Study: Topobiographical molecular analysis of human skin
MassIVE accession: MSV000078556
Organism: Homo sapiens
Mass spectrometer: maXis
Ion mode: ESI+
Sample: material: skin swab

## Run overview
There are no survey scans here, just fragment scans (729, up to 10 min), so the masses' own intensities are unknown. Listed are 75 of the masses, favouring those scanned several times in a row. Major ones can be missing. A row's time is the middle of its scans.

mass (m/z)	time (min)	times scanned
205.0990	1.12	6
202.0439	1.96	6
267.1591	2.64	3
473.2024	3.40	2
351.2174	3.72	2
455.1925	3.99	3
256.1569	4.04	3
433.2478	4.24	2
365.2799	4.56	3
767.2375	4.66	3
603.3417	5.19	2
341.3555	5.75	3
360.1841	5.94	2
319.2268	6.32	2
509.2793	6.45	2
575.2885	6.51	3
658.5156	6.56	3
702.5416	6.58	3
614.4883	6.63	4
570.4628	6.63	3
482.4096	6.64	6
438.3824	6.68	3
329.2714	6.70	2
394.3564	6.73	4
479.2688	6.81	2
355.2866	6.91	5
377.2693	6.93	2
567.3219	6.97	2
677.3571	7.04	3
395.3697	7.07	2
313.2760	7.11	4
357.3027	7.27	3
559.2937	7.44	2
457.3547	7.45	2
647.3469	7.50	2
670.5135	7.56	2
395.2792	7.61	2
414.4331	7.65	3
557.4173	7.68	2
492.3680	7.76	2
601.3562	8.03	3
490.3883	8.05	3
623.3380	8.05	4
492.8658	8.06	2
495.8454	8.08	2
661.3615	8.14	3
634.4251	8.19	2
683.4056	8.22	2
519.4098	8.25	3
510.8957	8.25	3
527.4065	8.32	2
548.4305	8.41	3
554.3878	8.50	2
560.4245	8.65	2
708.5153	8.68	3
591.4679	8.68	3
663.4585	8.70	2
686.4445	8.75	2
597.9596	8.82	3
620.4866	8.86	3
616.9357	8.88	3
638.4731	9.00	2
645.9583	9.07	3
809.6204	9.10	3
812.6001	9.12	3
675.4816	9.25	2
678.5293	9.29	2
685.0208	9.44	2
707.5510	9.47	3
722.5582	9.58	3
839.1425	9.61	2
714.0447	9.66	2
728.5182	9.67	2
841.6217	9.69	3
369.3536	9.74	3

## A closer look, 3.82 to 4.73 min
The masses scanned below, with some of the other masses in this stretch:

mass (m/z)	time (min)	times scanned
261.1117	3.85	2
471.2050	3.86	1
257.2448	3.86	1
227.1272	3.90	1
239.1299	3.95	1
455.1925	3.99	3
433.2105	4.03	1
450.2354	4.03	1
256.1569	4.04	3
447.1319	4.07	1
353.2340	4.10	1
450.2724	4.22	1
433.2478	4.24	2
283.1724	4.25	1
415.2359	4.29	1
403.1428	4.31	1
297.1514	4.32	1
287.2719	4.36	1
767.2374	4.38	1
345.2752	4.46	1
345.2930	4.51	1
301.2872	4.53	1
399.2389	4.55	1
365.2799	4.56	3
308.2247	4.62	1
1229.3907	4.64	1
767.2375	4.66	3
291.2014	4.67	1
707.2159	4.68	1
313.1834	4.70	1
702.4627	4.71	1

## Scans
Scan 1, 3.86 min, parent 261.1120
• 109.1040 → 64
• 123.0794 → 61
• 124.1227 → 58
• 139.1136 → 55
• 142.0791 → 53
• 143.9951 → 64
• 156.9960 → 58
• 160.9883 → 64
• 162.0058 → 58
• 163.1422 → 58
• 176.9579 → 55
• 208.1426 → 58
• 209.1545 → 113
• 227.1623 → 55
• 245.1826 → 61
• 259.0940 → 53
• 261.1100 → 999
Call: Tentative composition C13H18NaO4+. Another ion of the same compound would help confirm this.

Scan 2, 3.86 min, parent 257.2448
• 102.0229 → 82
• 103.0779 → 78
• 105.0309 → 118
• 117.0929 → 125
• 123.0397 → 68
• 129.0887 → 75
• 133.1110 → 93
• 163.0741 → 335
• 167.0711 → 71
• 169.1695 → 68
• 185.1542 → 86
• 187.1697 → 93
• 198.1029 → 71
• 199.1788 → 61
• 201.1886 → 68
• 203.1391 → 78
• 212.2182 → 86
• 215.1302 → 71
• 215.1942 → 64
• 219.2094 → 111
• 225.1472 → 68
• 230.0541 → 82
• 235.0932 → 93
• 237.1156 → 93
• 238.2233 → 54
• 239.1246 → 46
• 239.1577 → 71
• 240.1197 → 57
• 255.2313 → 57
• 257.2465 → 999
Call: Tentative composition C16H33O2+. This scan alone may not settle the call.

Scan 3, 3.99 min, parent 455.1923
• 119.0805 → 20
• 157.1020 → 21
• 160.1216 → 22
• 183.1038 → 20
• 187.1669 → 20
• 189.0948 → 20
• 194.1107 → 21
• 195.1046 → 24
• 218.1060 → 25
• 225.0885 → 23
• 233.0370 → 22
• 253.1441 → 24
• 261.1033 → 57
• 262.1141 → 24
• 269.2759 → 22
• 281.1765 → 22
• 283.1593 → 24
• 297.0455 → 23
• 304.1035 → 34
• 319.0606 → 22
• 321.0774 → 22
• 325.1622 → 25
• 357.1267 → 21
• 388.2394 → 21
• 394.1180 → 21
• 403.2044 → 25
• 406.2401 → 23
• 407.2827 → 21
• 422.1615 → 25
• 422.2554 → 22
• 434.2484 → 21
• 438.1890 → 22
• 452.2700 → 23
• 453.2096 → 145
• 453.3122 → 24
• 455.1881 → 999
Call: Tentative composition C20H32NaO10+. Another ion of the same compound would help confirm this.

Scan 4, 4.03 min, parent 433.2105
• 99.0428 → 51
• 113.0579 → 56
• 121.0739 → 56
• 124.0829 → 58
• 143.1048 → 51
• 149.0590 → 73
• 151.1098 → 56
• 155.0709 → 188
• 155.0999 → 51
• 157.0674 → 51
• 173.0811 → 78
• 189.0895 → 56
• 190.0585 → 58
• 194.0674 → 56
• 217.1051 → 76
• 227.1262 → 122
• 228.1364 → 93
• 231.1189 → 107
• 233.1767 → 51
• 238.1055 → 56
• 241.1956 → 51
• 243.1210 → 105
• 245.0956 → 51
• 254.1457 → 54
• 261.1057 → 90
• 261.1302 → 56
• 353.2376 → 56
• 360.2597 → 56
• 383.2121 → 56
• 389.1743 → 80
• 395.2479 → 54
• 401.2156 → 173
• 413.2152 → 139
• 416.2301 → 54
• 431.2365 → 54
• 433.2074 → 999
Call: Tentative composition C20H33O10+. This scan alone may not settle the call.

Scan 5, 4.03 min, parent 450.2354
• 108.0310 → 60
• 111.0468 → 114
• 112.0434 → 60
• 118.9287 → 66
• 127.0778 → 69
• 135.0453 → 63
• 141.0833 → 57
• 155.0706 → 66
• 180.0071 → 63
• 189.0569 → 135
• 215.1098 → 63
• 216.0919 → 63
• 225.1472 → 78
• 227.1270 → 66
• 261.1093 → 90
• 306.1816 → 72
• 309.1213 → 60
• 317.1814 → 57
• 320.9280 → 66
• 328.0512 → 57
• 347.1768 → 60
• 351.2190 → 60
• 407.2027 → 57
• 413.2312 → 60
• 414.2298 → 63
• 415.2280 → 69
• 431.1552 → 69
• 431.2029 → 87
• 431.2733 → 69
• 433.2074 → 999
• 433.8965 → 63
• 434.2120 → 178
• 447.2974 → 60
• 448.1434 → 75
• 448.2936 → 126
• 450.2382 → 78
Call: Tentatively 1,4,7,14,17,20-hexaoxacyclohexacosane-8,13,21,26-tetrone, O=C1CCCCC(=O)OCCOCCOC(=O)CCCCC(=O)OCCOCCO1 (C20H32O10, [M+NH4]+). Class: Carboxylic acids and derivatives. This scan alone may not settle the call.
Ranked candidates for C20H32O10 [M+NH4]+: 1,4,7,14,17,20-hexaoxacyclohexacosane-8,13,21,26-tetrone, O=C1CCCCC(=O)OCCOCCOC(=O)CCCCC(=O)OCCOCCO1, p=67%; none of these, p=33%
Fragment ions: 155.0706 = C8H11O3+; 225.1472 = C13H21O3+; 227.1270 = C12H19O4+; 433.2074 = C20H33O10+

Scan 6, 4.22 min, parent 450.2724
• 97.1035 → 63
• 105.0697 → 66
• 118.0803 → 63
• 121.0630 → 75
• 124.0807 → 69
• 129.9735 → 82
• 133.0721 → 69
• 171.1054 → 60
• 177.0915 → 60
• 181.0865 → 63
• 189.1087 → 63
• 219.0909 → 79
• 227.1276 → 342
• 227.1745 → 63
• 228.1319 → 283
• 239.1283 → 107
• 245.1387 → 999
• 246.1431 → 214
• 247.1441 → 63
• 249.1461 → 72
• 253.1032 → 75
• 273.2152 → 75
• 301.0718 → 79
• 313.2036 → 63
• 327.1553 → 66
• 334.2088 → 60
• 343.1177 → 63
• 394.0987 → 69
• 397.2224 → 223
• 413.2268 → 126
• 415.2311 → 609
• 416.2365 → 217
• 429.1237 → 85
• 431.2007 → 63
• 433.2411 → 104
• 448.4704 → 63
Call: Tentative composition C21H40NO9+.
Fragment ions: 105.0697 = C8H9+; 121.0630 = C8H9O+; 177.0915 = C11H13O2+; 181.0865 = C10H13O3+; 227.1276 = C12H19O4+; 239.1283 = C13H19O4+; 245.1387 = C12H21O5+; 397.2224 = C21H33O7+; 415.2311 = C21H35O8+; 433.2411 = C21H37O9+

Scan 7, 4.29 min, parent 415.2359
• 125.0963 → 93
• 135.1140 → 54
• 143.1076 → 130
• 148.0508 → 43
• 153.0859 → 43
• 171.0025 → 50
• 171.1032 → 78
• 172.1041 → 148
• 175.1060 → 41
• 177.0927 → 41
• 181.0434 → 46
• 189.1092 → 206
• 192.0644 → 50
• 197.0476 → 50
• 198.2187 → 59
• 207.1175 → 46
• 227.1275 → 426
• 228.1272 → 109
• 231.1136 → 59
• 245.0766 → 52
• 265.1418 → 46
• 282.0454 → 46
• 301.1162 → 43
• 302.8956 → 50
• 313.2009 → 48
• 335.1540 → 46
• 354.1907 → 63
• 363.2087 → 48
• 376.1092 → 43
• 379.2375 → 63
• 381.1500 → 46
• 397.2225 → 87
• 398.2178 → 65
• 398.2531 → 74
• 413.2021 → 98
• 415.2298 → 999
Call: Tentative composition C21H35O8+. Another ion of the same compound would help confirm this.

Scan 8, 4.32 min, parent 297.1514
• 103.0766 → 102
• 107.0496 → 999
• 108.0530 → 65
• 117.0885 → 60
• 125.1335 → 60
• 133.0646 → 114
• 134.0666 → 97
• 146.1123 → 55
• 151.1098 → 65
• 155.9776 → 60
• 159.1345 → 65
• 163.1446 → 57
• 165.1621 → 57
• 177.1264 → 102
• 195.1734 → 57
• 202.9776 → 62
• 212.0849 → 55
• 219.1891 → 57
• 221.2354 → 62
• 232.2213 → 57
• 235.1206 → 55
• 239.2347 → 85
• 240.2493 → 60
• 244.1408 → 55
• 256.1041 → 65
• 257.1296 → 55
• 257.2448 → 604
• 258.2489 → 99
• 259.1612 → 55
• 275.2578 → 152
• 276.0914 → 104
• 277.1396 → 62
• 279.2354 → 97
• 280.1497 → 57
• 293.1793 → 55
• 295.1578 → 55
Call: Tentative composition C19H21O3+.
Ranked candidates for C19H20O3 [M+H]+: Platyphyllenone, O=C(C=CCCc1ccc(O)cc1)CCc1ccc(O)cc1, p=11%; none of these, p=89%
Fragment ions: 103.0766 = C5H11O2+; 107.0496 = C7H7O+; 117.0885 = C6H13O2+; 133.0646 = C9H9O+; 151.1098 = C10H15O+; 177.1264 = C12H17O+

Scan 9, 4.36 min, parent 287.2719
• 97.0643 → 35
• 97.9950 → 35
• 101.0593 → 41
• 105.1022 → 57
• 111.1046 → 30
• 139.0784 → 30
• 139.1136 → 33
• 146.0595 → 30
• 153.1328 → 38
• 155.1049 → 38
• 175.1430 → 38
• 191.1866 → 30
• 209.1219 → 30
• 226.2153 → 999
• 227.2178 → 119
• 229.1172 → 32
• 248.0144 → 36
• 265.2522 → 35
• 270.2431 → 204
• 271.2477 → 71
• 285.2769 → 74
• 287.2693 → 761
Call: Tentative composition C16H35N2O2+.
Ranked candidates for C16H34N2O2 [M+H]+: N-[2-(2-aminoethoxy)ethyl]dodecanamide, CCCCCCCCCCCC(=O)NCCOCCN, p=14%; N-[2-(2-hydroxyethylamino)ethyl]dodecanamide, CCCCCCCCCCCC(=O)NCCNCCO, p=11%; none of these, p=75%
Fragment ions: 101.0593 = C5H9O2+; 105.1022 = C4H13N2O+; 226.2153 = C14H28NO+; 270.2431 = C16H32NO2+; 287.2693 = C16H35N2O2+ precursor

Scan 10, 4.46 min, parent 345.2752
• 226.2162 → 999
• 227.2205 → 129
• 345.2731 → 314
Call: Tentative composition C18H37N2O4+.
Ranked candidates for C18H36N2O4 [M+H]+: CCCCCCCCCCCC(=O)NCCN(CCO)CC(=O)O, p=16%; none of these, p=84%
Fragment ions: 226.2162 = C14H28NO+; 345.2731 = C18H37N2O4+ precursor

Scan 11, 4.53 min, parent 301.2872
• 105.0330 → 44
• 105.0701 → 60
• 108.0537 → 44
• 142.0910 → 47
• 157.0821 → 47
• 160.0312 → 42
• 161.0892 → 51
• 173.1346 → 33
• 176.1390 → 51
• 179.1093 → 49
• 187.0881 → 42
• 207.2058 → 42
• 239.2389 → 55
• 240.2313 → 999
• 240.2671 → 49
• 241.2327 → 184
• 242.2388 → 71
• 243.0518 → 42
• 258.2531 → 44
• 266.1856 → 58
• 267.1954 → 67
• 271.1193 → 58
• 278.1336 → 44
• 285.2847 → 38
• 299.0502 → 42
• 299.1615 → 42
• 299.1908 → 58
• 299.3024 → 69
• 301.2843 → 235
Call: Likely formula C17H36N2O2 ([M+H]+, ion C17H37N2O2+). This scan alone may not settle the call.
Ranked candidates for C17H36N2O2 [M+H]+: lauramidopropyl dimethylamine oxide, CCCCCCCCCCCC(=O)NCCC[N+](C)(C)[O-], p=40%; none of these, p=60%
Fragment ions: 105.0701 = C8H9+; 240.2313 = C15H30NO+; 240.2671 = C16H34N+; 301.2843 = C17H37N2O2+ precursor

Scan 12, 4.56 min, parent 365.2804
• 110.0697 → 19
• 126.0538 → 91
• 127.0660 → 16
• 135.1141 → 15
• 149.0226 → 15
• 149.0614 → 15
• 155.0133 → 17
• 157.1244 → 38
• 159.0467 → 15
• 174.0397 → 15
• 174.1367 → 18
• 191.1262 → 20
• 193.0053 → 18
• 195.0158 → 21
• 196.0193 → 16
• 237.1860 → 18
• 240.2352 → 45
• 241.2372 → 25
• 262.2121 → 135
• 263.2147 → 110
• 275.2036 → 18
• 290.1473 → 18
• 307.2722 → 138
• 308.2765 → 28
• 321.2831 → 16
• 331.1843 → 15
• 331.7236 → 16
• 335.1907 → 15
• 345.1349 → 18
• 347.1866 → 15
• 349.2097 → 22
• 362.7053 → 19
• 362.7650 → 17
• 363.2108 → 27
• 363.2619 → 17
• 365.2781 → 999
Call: Tentative composition C19H38N2NaO3+. This scan alone may not settle the call.

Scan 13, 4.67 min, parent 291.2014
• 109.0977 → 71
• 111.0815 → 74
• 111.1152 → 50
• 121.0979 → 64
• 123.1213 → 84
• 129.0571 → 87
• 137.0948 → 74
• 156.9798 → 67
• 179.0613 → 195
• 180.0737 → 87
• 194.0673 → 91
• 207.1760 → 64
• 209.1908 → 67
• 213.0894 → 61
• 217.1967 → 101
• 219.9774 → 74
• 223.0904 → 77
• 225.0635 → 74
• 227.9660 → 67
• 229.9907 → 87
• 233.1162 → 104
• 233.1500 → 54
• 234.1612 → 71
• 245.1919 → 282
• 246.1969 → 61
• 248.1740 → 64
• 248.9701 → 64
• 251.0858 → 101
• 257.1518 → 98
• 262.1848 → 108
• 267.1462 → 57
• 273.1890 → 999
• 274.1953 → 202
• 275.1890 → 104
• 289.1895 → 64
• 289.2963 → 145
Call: Tentative composition C15H31O3S+. This scan alone may not settle the call.
Fragment ions: 111.0815 = C7H11O+; 111.1152 = C8H15+; 137.0948 = C9H13O+; 209.1908 = C14H25O+; 217.1967 = C13H29S+; 245.1919 = C14H29OS+; 273.1890 = C15H29O2S+

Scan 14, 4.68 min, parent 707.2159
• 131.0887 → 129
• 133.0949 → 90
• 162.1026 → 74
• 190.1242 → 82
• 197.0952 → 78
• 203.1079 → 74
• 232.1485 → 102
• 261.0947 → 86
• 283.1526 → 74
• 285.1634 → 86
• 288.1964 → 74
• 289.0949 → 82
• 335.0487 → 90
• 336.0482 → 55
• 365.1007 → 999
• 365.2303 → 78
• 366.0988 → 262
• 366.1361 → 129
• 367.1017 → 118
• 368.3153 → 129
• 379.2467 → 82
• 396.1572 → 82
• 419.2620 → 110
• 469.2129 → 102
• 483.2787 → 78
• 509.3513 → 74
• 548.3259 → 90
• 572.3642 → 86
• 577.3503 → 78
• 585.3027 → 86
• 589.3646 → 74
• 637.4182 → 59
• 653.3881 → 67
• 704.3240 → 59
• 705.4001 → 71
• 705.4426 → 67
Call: Tentative composition C38H36NaO12+. Another ion of the same compound would help confirm this.
Fragment ions: 197.0952 = C14H13O+; 203.1079 = C13H15O2+

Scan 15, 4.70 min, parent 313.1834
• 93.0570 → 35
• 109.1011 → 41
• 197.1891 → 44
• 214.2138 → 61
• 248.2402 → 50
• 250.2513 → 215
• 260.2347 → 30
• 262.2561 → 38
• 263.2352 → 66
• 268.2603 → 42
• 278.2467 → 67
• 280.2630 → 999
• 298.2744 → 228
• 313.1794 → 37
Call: Tentative composition C15H30NaO3S+. Another ion of the same compound would help confirm this. Much of the strong signal is not assigned to this ion.

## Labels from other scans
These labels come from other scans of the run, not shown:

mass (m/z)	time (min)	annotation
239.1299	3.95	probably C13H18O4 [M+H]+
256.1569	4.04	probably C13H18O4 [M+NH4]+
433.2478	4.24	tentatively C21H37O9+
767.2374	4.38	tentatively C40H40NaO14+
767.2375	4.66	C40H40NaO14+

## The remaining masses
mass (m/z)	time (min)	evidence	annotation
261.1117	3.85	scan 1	tentatively C13H18NaO4+
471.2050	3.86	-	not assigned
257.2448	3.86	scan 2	tentatively C16H33O2+
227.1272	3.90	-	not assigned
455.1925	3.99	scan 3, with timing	probably [M+Na]+ of the molecule that gives 450.2354 (C20H32O10), usually a lab contaminant
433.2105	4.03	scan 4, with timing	probably [M+H]+ of the molecule that gives 450.2354 (C20H32O10), usually a lab contaminant
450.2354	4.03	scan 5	tentatively 1,4,7,14,17,20-hexaoxacyclohexacosane-8,13,21,26-tetrone, C20H32O10 [M+NH4]+, usually a lab contaminant
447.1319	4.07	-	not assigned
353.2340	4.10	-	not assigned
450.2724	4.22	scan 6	tentatively C21H40NO9+
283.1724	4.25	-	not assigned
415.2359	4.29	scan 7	tentatively C21H35O8+
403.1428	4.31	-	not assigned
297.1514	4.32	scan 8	tentatively C19H21O3+
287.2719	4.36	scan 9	tentatively C16H35N2O2+
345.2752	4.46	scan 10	tentatively C18H37N2O4+
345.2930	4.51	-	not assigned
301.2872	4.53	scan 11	probably C17H36N2O2 [M+H]+
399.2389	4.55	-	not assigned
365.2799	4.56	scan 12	tentatively C19H38N2NaO3+
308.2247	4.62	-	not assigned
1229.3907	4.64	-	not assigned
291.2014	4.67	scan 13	tentatively C15H31O3S+
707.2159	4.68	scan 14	tentatively C38H36NaO12+
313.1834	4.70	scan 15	tentatively C15H30NaO3S+ (the spectrum may be mixed)
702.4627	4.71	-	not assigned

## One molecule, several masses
- At 4.03 min, 3 masses probably come from one molecule, tentatively 1,4,7,14,17,20-hexaoxacyclohexacosane-8,13,21,26-tetrone (C20H32O10), usually a lab contaminant: 450.2354 [M+NH4]+, 433.2105 [M+H]+ and 455.1925 [M+Na]+.